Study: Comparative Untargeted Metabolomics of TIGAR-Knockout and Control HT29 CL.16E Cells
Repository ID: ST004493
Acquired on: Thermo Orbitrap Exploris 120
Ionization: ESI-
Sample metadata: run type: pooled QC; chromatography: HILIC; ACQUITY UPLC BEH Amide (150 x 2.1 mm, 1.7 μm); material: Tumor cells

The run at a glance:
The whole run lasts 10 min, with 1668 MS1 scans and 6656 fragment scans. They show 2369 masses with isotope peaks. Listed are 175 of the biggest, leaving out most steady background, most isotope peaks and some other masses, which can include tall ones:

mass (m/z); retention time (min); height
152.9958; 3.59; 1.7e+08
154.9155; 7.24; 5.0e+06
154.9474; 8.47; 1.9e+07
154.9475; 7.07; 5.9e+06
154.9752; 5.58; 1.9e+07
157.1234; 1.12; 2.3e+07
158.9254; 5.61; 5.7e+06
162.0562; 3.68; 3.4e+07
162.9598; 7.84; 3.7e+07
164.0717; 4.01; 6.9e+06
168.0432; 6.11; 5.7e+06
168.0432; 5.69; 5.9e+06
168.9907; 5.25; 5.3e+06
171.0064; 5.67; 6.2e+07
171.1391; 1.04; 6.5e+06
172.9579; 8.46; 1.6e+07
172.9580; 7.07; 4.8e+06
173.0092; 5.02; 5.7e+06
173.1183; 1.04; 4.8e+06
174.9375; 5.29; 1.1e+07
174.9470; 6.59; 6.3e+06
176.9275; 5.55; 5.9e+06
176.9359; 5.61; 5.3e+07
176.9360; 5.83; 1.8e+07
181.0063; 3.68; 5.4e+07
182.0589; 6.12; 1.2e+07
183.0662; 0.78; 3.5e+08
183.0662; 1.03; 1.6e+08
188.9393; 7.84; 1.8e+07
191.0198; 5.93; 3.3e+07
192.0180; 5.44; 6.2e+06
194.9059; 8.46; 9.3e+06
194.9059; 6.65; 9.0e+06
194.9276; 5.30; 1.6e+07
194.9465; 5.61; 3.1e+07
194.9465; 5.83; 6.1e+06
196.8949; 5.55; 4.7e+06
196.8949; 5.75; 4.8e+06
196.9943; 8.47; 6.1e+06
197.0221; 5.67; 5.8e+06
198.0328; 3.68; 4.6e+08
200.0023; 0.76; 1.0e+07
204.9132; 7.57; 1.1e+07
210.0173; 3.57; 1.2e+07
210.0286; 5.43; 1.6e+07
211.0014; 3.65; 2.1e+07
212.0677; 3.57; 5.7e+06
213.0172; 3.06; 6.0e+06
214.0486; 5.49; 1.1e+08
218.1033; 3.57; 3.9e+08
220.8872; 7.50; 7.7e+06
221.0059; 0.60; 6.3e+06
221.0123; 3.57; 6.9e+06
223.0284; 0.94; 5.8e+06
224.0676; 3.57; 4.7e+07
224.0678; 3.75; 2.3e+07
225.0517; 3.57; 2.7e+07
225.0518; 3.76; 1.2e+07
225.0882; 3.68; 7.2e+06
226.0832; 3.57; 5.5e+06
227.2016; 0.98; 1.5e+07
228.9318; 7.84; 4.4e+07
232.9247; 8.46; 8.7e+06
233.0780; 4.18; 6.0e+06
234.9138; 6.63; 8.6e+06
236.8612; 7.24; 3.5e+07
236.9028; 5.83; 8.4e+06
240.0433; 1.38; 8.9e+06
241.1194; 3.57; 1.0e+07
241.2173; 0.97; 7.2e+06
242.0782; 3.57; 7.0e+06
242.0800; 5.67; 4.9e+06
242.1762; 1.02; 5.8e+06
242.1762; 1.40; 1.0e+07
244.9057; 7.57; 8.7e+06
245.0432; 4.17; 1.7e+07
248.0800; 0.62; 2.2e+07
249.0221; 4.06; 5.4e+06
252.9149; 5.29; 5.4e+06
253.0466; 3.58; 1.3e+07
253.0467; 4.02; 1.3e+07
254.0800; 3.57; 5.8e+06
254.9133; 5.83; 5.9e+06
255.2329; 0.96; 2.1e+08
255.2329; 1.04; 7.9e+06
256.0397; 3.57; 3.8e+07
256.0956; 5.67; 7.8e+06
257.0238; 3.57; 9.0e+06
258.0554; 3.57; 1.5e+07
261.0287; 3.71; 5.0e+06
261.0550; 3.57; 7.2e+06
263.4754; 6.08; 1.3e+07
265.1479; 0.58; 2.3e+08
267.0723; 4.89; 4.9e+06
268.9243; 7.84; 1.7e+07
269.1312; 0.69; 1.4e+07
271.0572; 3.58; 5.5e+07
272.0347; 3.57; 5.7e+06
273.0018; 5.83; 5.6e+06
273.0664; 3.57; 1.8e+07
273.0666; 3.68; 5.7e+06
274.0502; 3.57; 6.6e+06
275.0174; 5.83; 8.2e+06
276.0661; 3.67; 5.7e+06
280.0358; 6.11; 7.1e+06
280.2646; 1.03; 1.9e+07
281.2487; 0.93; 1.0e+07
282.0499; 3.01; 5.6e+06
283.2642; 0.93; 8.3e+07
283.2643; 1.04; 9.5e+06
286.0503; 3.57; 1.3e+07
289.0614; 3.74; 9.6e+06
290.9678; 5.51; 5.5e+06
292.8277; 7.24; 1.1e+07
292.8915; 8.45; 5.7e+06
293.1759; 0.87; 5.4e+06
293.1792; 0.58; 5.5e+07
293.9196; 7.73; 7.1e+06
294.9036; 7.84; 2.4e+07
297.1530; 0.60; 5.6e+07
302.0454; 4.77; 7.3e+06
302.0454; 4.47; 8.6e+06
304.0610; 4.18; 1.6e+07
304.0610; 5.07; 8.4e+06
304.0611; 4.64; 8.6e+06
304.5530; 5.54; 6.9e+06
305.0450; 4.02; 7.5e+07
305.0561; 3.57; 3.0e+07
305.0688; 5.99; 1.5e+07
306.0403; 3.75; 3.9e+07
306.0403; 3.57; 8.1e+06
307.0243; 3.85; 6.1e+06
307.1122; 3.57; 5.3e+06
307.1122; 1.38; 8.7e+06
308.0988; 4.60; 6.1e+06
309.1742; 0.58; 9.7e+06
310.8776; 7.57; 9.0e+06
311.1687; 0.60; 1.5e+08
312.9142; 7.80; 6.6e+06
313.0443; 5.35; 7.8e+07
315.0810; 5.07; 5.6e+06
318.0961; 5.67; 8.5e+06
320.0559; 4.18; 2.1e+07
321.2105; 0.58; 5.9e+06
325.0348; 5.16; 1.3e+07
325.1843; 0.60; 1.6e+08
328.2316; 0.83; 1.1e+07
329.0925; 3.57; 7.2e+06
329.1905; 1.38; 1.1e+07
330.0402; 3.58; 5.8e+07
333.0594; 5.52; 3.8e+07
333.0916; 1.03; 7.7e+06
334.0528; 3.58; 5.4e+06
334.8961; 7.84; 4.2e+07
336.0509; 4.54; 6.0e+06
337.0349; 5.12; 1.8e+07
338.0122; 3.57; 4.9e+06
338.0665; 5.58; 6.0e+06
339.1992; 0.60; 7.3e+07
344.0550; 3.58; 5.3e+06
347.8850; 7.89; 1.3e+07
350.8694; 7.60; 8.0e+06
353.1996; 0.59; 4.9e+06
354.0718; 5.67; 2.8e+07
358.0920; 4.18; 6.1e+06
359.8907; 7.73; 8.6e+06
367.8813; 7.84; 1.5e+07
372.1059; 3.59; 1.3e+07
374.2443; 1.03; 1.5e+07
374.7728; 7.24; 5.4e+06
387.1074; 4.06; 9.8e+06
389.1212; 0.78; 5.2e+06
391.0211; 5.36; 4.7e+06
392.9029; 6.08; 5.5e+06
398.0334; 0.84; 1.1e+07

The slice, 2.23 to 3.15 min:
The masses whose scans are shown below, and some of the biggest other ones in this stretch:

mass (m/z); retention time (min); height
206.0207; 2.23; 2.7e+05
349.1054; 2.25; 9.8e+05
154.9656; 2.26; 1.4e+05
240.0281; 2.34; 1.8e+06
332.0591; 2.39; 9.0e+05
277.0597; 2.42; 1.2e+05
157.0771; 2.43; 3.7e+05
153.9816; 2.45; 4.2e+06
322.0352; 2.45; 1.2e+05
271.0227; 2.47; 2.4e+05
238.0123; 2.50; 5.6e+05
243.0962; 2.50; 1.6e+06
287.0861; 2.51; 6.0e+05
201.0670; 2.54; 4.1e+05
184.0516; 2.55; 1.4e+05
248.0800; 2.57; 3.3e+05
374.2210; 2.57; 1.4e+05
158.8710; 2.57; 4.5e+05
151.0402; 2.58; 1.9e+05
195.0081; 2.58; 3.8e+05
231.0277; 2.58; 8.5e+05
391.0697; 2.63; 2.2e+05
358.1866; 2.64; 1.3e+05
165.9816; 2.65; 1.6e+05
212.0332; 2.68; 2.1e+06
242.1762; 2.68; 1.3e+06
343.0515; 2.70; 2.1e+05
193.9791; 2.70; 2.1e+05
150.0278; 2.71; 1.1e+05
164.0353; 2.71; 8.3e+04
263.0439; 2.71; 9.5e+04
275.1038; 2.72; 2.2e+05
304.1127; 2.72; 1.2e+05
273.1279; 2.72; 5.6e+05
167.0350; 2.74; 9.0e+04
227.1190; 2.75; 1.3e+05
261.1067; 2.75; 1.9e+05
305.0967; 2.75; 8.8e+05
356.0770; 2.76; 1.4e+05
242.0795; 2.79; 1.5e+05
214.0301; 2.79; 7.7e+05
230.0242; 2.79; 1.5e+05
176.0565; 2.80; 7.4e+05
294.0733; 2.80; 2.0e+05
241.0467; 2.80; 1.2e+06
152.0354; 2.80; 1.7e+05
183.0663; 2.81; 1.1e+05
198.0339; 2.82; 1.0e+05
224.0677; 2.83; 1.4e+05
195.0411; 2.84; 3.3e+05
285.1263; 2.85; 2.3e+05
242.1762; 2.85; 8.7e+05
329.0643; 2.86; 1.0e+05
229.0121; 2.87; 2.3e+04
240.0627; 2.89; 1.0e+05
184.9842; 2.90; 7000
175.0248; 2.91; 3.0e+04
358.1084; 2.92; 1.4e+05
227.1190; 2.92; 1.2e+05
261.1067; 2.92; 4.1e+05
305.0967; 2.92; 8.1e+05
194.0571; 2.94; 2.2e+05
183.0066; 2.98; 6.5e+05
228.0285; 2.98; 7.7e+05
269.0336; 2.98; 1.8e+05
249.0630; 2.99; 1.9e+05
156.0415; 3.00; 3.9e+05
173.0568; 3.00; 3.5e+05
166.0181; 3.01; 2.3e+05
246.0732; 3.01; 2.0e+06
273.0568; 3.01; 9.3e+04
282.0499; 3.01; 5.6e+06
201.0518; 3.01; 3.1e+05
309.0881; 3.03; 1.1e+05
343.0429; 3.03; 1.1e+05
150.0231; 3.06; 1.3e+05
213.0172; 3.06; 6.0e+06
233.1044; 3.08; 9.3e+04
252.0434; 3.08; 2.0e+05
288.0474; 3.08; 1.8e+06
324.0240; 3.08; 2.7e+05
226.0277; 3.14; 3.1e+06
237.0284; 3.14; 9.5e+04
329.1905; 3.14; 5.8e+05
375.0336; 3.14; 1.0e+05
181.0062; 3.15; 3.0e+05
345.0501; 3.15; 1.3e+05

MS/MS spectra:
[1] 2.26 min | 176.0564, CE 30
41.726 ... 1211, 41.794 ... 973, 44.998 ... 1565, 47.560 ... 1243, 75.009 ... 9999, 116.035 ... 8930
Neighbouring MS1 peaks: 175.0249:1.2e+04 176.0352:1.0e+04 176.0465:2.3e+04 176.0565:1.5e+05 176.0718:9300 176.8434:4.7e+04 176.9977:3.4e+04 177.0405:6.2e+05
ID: Ion formula C6H10NO5-; adduct and structure open. Class: Carboxylic acids and derivatives.
Fragment ions:
  44.998: CHO2-
  75.009: C2H3O3-
  116.035: C4H6NO3-

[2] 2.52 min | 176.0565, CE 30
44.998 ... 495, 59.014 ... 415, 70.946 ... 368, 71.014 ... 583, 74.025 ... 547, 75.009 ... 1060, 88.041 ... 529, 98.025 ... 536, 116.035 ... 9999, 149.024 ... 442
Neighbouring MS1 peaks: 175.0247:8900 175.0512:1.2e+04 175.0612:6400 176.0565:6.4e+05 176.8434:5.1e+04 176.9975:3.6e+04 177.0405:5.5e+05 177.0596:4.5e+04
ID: Ion formula C6H10NO5-; adduct and structure open.
Fragment ions:
  44.998: CHO2-
  59.014: C2H3O2-
  71.014: C3H3O2-
  74.025: C2H4NO2-
  75.009: C2H3O3-
  88.041: C3H6NO2-
  98.025: C4H4NO2-
  116.035: C4H6NO3-

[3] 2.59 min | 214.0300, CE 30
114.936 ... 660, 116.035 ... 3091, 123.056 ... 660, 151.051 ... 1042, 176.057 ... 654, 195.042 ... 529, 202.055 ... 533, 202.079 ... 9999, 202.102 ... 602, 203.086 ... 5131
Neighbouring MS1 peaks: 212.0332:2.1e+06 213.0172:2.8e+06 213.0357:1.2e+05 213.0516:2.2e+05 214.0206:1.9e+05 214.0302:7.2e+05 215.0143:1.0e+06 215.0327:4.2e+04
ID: Best ion formula, uncertain: C6H11ClNO5-. What was isolated is the M+2 isotope of that ion.

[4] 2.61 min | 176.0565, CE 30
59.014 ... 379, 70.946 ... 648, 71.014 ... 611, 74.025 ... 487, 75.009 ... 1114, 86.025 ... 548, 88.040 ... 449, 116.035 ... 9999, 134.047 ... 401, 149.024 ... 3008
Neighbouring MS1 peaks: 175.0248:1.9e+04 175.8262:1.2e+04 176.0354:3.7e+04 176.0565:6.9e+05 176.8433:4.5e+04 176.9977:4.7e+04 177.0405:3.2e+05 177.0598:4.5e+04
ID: Ion formula C6H10NO5-; adduct and structure open.
Fragment ions:
  71.014: C3H3O2-
  74.025: C2H4NO2-
  75.009: C2H3O3-
  86.025: C3H4NO2-
  88.040: C3H6NO2-
  116.035: C4H6NO3-
  134.047: C4H8NO4-

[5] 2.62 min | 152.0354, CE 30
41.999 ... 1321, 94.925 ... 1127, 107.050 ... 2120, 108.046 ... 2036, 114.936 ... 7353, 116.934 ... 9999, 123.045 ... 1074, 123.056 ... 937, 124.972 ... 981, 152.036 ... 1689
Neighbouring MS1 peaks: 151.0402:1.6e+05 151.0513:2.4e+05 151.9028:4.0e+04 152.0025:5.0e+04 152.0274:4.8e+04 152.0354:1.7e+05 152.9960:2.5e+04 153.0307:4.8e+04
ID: Ion formula C7H6NO3-; adduct and structure open. Possibly formed in the source. Some main peaks are unassigned, so the spectrum may be mixed. The spectrum may be mixed.

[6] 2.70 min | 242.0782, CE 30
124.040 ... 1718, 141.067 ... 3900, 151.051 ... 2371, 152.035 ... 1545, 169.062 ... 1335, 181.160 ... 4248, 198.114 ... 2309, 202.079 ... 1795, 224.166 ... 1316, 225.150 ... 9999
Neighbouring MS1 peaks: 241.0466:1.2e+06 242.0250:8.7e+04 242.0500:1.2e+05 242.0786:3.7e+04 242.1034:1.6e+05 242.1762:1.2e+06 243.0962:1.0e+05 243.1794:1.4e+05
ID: Best ion formula, uncertain: C9H12N3O5-. This scan alone may not settle the call. The spectrum may be mixed.

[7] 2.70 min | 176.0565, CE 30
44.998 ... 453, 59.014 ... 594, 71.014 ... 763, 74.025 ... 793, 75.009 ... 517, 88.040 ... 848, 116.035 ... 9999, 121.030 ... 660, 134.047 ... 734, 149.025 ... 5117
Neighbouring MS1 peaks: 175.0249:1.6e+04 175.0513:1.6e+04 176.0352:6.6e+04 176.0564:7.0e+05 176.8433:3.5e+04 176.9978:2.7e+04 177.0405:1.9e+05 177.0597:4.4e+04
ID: Ion formula C6H10NO5-; adduct and structure open.
Fragment ions:
  44.998: CHO2-
  59.014: C2H3O2-
  71.014: C3H3O2-
  74.025: C2H4NO2-
  75.009: C2H3O3-
  88.040: C3H6NO2-
  116.035: C4H6NO3-

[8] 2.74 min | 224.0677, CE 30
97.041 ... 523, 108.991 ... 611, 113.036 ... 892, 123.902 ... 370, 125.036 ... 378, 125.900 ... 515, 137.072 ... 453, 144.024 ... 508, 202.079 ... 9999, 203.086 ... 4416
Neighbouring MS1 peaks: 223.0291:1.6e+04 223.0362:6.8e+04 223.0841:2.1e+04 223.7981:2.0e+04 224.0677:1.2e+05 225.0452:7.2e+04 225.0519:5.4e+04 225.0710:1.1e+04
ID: Best ion formula, uncertain: C9H10N3O4-. This ion alone may not settle the call. Some main peaks are unassigned, so the spectrum may be mixed.

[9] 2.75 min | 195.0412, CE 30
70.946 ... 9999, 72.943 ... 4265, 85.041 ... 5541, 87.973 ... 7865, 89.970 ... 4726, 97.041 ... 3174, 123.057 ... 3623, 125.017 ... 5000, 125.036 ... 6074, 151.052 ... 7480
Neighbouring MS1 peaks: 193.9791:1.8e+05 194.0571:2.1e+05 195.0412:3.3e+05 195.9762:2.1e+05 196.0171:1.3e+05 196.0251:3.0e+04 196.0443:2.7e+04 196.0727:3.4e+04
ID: Ion formula C8H7N2O4-; adduct and structure open. This ion alone may not settle the call. Some main peaks are unassigned, so the spectrum may be mixed.

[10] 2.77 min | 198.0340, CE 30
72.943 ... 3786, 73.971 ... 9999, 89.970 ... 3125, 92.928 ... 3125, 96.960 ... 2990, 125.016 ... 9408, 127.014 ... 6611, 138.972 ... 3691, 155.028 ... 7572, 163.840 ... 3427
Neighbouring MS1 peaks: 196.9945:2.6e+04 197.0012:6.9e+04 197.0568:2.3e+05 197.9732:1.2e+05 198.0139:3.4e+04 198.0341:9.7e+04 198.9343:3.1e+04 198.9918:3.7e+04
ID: Precursor loses HNCO to 155.028. The spectrum may be mixed.

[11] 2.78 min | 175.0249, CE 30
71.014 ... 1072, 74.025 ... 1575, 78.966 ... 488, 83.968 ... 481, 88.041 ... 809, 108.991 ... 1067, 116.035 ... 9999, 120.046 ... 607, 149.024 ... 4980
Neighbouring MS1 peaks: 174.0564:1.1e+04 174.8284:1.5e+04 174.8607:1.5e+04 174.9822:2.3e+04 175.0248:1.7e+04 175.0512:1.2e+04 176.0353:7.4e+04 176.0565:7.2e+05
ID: Best ion formula, uncertain: C6H7O6-. This ion alone may not settle the call. Some main peaks are unassigned, so the spectrum may be mixed. The spectrum may be mixed.

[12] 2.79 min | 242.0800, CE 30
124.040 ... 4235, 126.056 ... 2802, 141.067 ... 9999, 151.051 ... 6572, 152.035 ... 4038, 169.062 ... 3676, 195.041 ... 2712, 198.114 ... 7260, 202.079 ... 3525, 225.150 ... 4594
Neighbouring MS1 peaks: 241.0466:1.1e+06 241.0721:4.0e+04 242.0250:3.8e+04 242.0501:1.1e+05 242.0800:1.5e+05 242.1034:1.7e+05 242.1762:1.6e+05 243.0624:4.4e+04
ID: Fragments with one fitting formula: 169.062 C7H9N2O3-, 141.067 C6H9N2O2-, 126.056 C6H8NO2-, 124.040 C6H6NO2-. The spectrum may be mixed.

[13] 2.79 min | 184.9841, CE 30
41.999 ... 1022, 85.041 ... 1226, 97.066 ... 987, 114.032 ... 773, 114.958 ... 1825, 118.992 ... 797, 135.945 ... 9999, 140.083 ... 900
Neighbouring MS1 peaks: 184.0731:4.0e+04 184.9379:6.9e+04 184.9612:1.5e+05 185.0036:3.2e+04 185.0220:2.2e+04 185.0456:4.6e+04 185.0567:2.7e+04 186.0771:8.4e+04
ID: Unassigned.

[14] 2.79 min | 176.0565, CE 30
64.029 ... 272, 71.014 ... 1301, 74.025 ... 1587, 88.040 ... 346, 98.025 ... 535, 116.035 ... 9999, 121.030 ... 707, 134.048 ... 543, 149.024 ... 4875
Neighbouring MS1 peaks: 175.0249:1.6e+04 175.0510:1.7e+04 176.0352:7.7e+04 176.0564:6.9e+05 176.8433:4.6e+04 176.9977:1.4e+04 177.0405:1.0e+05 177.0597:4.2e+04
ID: Ion formula C6H10NO5-; adduct and structure open.
Fragment ions:
  71.014: C3H3O2-
  74.025: C2H4NO2-
  98.025: C4H4NO2-
  116.035: C4H6NO3-

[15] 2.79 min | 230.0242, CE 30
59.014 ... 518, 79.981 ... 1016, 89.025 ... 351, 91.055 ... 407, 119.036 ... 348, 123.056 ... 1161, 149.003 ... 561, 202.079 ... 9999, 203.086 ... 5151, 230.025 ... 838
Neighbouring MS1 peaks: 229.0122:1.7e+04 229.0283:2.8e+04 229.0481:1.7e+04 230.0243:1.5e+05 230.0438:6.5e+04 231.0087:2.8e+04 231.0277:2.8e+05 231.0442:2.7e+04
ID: Fragments with one fitting formula: 123.056 C6H7N2O-, 59.014 C2H3O2-.

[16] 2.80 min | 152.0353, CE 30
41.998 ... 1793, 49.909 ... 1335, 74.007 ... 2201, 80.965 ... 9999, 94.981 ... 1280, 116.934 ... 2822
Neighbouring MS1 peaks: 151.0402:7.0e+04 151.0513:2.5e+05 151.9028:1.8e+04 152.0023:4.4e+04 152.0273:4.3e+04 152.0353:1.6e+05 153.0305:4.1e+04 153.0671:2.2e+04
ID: Best ion formula, uncertain: C7H6NO3-. This scan alone may not settle the call. Some main peaks are unassigned, so the spectrum may be mixed. The spectrum may be mixed.

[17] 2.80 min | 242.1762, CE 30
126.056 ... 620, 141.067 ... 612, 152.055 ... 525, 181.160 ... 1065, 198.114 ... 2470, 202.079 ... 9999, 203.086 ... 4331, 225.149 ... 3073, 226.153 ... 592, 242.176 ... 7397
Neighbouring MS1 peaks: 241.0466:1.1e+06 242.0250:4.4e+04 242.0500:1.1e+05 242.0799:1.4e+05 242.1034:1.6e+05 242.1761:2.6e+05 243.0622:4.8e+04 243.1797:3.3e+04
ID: Likely formula C13H25NO3 ([M-H]-, ion C13H24NO3-). Some main peaks are unassigned, so the spectrum may be mixed. The spectrum may be mixed.

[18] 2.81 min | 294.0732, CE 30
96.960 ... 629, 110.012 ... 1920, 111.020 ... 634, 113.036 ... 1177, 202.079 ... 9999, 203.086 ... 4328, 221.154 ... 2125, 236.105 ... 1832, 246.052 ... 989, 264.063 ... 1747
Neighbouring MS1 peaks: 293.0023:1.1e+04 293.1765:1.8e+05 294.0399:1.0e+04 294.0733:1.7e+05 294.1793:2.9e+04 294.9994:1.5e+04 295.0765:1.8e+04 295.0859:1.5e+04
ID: Precursor loses CH2O to 264.063. Fragments with one fitting formula: 113.036 C4H5N2O2-.

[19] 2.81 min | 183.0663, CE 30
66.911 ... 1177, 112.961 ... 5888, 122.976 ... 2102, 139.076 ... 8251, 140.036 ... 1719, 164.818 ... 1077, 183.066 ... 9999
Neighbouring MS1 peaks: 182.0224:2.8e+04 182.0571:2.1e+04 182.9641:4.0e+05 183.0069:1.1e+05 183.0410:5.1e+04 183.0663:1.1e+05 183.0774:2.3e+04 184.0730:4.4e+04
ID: Ion formula C9H11O4-; adduct and structure open. This scan alone may not settle the call. The spectrum may be mixed.

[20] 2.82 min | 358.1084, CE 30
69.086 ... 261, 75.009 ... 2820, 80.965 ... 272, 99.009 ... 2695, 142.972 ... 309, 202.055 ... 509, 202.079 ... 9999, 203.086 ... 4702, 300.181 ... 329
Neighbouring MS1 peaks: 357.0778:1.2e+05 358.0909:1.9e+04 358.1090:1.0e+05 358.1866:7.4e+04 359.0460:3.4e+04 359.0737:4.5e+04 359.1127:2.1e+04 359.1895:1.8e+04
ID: Tentative formulas, best first: C22H16NO4-, score 0.90. Top candidate: [M-H]- of C22H17NO4. If C22H16NO4-: fragments: 99.009 C4H3O3-, 75.009 C2H3O3-. The spectrum may be mixed.

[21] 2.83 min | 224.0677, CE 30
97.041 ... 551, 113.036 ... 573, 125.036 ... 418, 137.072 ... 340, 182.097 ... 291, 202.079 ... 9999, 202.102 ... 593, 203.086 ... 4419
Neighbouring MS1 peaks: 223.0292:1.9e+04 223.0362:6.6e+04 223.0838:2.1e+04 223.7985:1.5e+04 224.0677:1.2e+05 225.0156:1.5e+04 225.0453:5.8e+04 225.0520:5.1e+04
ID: Best ion formula, uncertain: C9H10N3O4-. This ion alone may not settle the call. Some main peaks are unassigned, so the spectrum may be mixed.

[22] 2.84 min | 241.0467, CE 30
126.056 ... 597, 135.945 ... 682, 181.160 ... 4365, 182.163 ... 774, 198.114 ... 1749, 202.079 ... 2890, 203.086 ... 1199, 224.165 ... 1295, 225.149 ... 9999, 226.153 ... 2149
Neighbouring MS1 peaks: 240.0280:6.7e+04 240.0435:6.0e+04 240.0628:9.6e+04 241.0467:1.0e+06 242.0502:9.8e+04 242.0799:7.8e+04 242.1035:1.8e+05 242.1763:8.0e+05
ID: Ion formula C9H9N2O6-; adduct and structure open. This scan alone may not settle the call. Some main peaks are unassigned, so the spectrum may be mixed.

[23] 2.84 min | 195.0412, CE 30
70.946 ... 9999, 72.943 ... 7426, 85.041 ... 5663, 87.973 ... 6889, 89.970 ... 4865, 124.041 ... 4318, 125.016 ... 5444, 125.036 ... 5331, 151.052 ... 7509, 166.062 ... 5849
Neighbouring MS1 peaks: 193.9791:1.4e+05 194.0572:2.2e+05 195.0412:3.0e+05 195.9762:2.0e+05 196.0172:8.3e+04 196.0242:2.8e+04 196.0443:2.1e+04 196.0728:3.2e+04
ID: Best ion formula, uncertain: C8H7N2O4-. This ion alone may not settle the call.

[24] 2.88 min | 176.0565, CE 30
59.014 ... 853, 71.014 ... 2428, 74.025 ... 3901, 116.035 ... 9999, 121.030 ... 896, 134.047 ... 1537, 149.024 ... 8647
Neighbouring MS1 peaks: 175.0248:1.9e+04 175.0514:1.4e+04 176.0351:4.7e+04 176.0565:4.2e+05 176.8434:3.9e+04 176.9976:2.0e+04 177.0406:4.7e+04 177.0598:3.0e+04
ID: Ion formula C6H10NO5-; adduct and structure open.
Fragment ions:
  59.014: C2H3O2-
  71.014: C3H3O2-
  74.025: C2H4NO2-
  116.035: C4H6NO3-

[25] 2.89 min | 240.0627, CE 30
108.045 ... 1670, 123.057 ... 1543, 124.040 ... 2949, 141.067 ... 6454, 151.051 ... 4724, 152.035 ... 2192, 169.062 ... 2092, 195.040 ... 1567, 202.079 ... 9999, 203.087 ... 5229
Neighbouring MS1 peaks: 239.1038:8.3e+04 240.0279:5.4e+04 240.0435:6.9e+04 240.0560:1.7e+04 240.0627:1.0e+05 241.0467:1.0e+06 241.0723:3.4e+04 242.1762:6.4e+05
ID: Best ion formula, uncertain: C9H10N3O5-. This ion alone may not settle the call. The spectrum may be mixed.
Fragment ions:
  108.045: C6H6NO-
  123.057: C6H7N2O-
  124.040: C6H6NO2-
  141.067: C6H9N2O2-
  151.051: C7H7N2O2-
  152.035: C7H6NO3-
  169.062: C7H9N2O3-
  195.040: C8H7N2O4-

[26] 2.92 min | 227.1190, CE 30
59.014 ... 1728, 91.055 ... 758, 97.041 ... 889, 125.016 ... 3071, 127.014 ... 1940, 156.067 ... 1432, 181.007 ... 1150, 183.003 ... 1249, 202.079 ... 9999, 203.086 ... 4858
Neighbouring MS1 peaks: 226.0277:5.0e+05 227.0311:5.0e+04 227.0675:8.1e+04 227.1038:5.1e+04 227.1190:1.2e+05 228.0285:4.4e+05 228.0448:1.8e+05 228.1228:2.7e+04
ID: Fragments with one fitting formula: 97.041 C4H5N2O-, 91.055 C7H7-. The spectrum may be mixed.

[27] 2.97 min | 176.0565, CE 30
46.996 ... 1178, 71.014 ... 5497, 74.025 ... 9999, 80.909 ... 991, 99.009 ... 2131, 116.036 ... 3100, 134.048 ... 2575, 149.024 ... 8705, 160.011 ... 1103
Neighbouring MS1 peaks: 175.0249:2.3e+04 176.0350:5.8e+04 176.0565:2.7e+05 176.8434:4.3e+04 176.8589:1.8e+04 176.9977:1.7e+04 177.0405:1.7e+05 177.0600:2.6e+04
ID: Ion formula C6H10NO5-; adduct and structure open.
Fragment ions:
  71.014: C3H3O2-
  74.025: C2H4NO2-
  99.009: C4H3O3-
  116.036: C4H6NO3-

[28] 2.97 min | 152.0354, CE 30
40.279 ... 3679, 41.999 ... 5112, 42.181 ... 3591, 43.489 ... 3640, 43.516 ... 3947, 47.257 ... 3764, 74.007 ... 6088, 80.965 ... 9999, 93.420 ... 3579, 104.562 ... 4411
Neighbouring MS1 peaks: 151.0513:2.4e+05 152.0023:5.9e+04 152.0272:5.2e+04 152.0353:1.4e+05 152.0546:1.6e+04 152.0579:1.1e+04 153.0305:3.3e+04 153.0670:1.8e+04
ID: Best ion formula, uncertain: C7H6NO3-. Possibly formed in the source. Some main peaks are unassigned, so the spectrum may be mixed. The spectrum may be mixed.

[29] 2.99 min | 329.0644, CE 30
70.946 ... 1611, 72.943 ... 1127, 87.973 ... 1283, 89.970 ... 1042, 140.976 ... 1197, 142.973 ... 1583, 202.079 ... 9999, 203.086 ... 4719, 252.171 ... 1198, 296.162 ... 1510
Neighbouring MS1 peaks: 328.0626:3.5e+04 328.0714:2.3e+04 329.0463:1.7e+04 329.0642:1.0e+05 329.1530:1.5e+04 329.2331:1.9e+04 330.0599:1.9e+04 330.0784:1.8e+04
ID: Reads as inorganic or metal-containing ion.

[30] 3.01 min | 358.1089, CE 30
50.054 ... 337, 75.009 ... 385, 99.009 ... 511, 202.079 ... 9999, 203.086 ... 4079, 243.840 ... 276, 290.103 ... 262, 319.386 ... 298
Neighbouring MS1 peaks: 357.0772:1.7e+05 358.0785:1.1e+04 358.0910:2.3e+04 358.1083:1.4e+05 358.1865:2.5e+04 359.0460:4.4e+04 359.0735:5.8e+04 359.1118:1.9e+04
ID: Fragments with one fitting formula: 99.009 C4H3O3-. Tentative formulas, best first: C22H16NO4-, score 0.76; C19H17FNO5-, score 0.23. Top candidate: [M-H]- of C22H17NO4.

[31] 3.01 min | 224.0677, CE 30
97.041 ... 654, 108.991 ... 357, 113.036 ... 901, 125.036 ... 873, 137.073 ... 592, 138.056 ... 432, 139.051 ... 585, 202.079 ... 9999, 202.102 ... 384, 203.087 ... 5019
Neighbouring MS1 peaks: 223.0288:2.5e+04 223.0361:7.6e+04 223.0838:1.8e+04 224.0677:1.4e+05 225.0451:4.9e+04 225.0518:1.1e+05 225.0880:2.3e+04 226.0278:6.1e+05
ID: Best ion formula, uncertain: C9H10N3O4-. Some main peaks are unassigned, so the spectrum may be mixed.

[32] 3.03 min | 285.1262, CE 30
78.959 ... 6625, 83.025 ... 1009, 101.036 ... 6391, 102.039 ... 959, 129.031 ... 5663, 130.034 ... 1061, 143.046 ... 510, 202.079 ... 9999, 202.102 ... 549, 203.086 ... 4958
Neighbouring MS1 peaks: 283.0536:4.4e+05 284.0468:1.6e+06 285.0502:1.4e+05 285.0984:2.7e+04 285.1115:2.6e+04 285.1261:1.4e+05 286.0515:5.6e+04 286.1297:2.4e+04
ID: Fragments with one fitting formula: 143.046 C5H7N2O3-, 101.036 C3H5N2O2-, 83.025 C3H3N2O-. The spectrum may be mixed.

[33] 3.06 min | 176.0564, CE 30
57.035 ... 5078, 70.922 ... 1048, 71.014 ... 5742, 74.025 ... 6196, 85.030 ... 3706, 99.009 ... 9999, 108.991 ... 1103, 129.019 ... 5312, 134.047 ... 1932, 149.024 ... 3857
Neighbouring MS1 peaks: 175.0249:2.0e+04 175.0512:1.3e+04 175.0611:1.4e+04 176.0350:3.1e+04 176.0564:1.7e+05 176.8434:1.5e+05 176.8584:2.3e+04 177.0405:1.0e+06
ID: Ion formula C6H10NO5-; adduct and structure open.
Chance of each structure for C6H11NO5 [M-H]-:
  CC(=O)NC(C(=O)O)C(O)CO (in silico) 16%
  not listed 84%
Fragment ions:
  57.035: C3H5O-
  71.014: C3H3O2-
  74.025: C2H4NO2-
  85.030: C4H5O2-
  99.009: C4H3O3-
  129.019: C5H5O4-

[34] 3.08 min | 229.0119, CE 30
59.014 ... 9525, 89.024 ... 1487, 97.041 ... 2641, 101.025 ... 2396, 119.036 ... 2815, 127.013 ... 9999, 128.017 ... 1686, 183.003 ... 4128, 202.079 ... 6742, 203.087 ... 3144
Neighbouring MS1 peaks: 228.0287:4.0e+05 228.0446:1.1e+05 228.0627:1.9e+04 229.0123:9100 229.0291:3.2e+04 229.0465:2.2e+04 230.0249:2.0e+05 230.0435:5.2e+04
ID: Fragments with one fitting formula: 101.025 C4H5O3-, 97.041 C4H5N2O-, 89.024 C3H5O3-, 59.014 C2H3O2-. The spectrum may be mixed.

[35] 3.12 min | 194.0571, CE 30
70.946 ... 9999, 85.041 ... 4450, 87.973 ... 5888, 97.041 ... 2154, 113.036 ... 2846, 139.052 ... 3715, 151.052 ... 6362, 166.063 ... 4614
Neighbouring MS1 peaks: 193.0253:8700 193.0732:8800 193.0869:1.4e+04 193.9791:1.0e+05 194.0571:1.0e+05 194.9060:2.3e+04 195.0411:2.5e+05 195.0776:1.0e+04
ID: Ion formula C8H8N3O3-; adduct and structure open. The spectrum may be mixed.
Fragment ions:
  85.041: C3H5N2O-
  97.041: C4H5N2O-
  113.036: C4H5N2O2-
  139.052: C6H7N2O2-
  151.052: C7H7N2O2-
  166.063: C7H8N3O2-

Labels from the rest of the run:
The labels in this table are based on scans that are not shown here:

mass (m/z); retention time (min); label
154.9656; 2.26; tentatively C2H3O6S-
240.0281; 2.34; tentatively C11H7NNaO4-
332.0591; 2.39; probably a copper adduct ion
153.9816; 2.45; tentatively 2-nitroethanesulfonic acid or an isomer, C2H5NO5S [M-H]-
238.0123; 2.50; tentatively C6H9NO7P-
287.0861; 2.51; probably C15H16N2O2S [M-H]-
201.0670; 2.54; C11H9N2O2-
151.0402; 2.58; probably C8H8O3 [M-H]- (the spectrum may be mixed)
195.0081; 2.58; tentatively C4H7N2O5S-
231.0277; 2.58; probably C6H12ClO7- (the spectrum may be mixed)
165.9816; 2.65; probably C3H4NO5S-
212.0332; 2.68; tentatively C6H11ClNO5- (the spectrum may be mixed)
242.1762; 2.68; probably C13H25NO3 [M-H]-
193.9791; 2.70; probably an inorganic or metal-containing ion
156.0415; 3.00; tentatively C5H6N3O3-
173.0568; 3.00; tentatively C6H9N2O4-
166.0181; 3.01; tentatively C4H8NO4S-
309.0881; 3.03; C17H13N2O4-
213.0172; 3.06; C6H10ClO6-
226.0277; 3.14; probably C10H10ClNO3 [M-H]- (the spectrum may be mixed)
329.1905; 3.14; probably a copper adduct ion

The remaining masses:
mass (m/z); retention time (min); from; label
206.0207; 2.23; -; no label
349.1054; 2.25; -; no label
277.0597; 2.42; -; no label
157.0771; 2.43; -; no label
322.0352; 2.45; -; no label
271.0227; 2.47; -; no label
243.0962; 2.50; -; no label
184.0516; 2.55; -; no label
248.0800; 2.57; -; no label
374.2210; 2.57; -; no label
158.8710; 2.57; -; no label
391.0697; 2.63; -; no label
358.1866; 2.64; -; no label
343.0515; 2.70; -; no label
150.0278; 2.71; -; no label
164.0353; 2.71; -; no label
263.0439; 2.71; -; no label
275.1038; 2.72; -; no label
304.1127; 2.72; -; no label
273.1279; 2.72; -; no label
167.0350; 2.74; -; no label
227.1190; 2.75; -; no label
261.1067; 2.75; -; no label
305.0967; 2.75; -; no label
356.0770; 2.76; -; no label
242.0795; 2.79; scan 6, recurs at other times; tentatively C9H12N3O5- (the spectrum may be mixed) (perhaps background, or a peak's tail)
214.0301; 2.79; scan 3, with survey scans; probably an isotope peak of 212.0332
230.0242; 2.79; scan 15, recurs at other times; no label (perhaps background, or a peak's tail)
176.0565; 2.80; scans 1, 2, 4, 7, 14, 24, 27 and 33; C6H10NO5-
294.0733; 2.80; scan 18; no label
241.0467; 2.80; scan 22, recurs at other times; probably C9H9N2O6- (the spectrum may be mixed) (perhaps background, or a peak's tail)
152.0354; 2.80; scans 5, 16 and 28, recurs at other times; probably C7H6NO3- (the spectrum may be mixed) (perhaps background, or a peak's tail)
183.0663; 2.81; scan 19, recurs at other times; probably C9H11O4- (the spectrum may be mixed) (perhaps background, or a peak's tail)
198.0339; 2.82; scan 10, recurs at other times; no label (perhaps background, or a peak's tail)
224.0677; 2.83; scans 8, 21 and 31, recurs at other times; tentatively C9H10N3O4- (the spectrum may be mixed) (perhaps background, or a peak's tail)
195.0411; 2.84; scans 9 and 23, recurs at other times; probably C8H7N2O4- (the spectrum may be mixed) (perhaps background, or a peak's tail)
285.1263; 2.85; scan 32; no label
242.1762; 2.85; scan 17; probably C13H25NO3 [M-H]- (the spectrum may be mixed)
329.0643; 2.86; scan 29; probably an inorganic or metal-containing ion
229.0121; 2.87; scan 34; no label
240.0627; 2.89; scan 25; tentatively C9H10N3O5- (the spectrum may be mixed)
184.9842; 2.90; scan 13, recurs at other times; no label (perhaps background, or a peak's tail)
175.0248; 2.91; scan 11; tentatively C6H7O6- (the spectrum may be mixed)
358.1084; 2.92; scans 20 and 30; no label
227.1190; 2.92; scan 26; no label
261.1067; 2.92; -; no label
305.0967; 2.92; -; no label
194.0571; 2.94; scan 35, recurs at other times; C8H8N3O3- (the spectrum may be mixed) (perhaps background, or a peak's tail)
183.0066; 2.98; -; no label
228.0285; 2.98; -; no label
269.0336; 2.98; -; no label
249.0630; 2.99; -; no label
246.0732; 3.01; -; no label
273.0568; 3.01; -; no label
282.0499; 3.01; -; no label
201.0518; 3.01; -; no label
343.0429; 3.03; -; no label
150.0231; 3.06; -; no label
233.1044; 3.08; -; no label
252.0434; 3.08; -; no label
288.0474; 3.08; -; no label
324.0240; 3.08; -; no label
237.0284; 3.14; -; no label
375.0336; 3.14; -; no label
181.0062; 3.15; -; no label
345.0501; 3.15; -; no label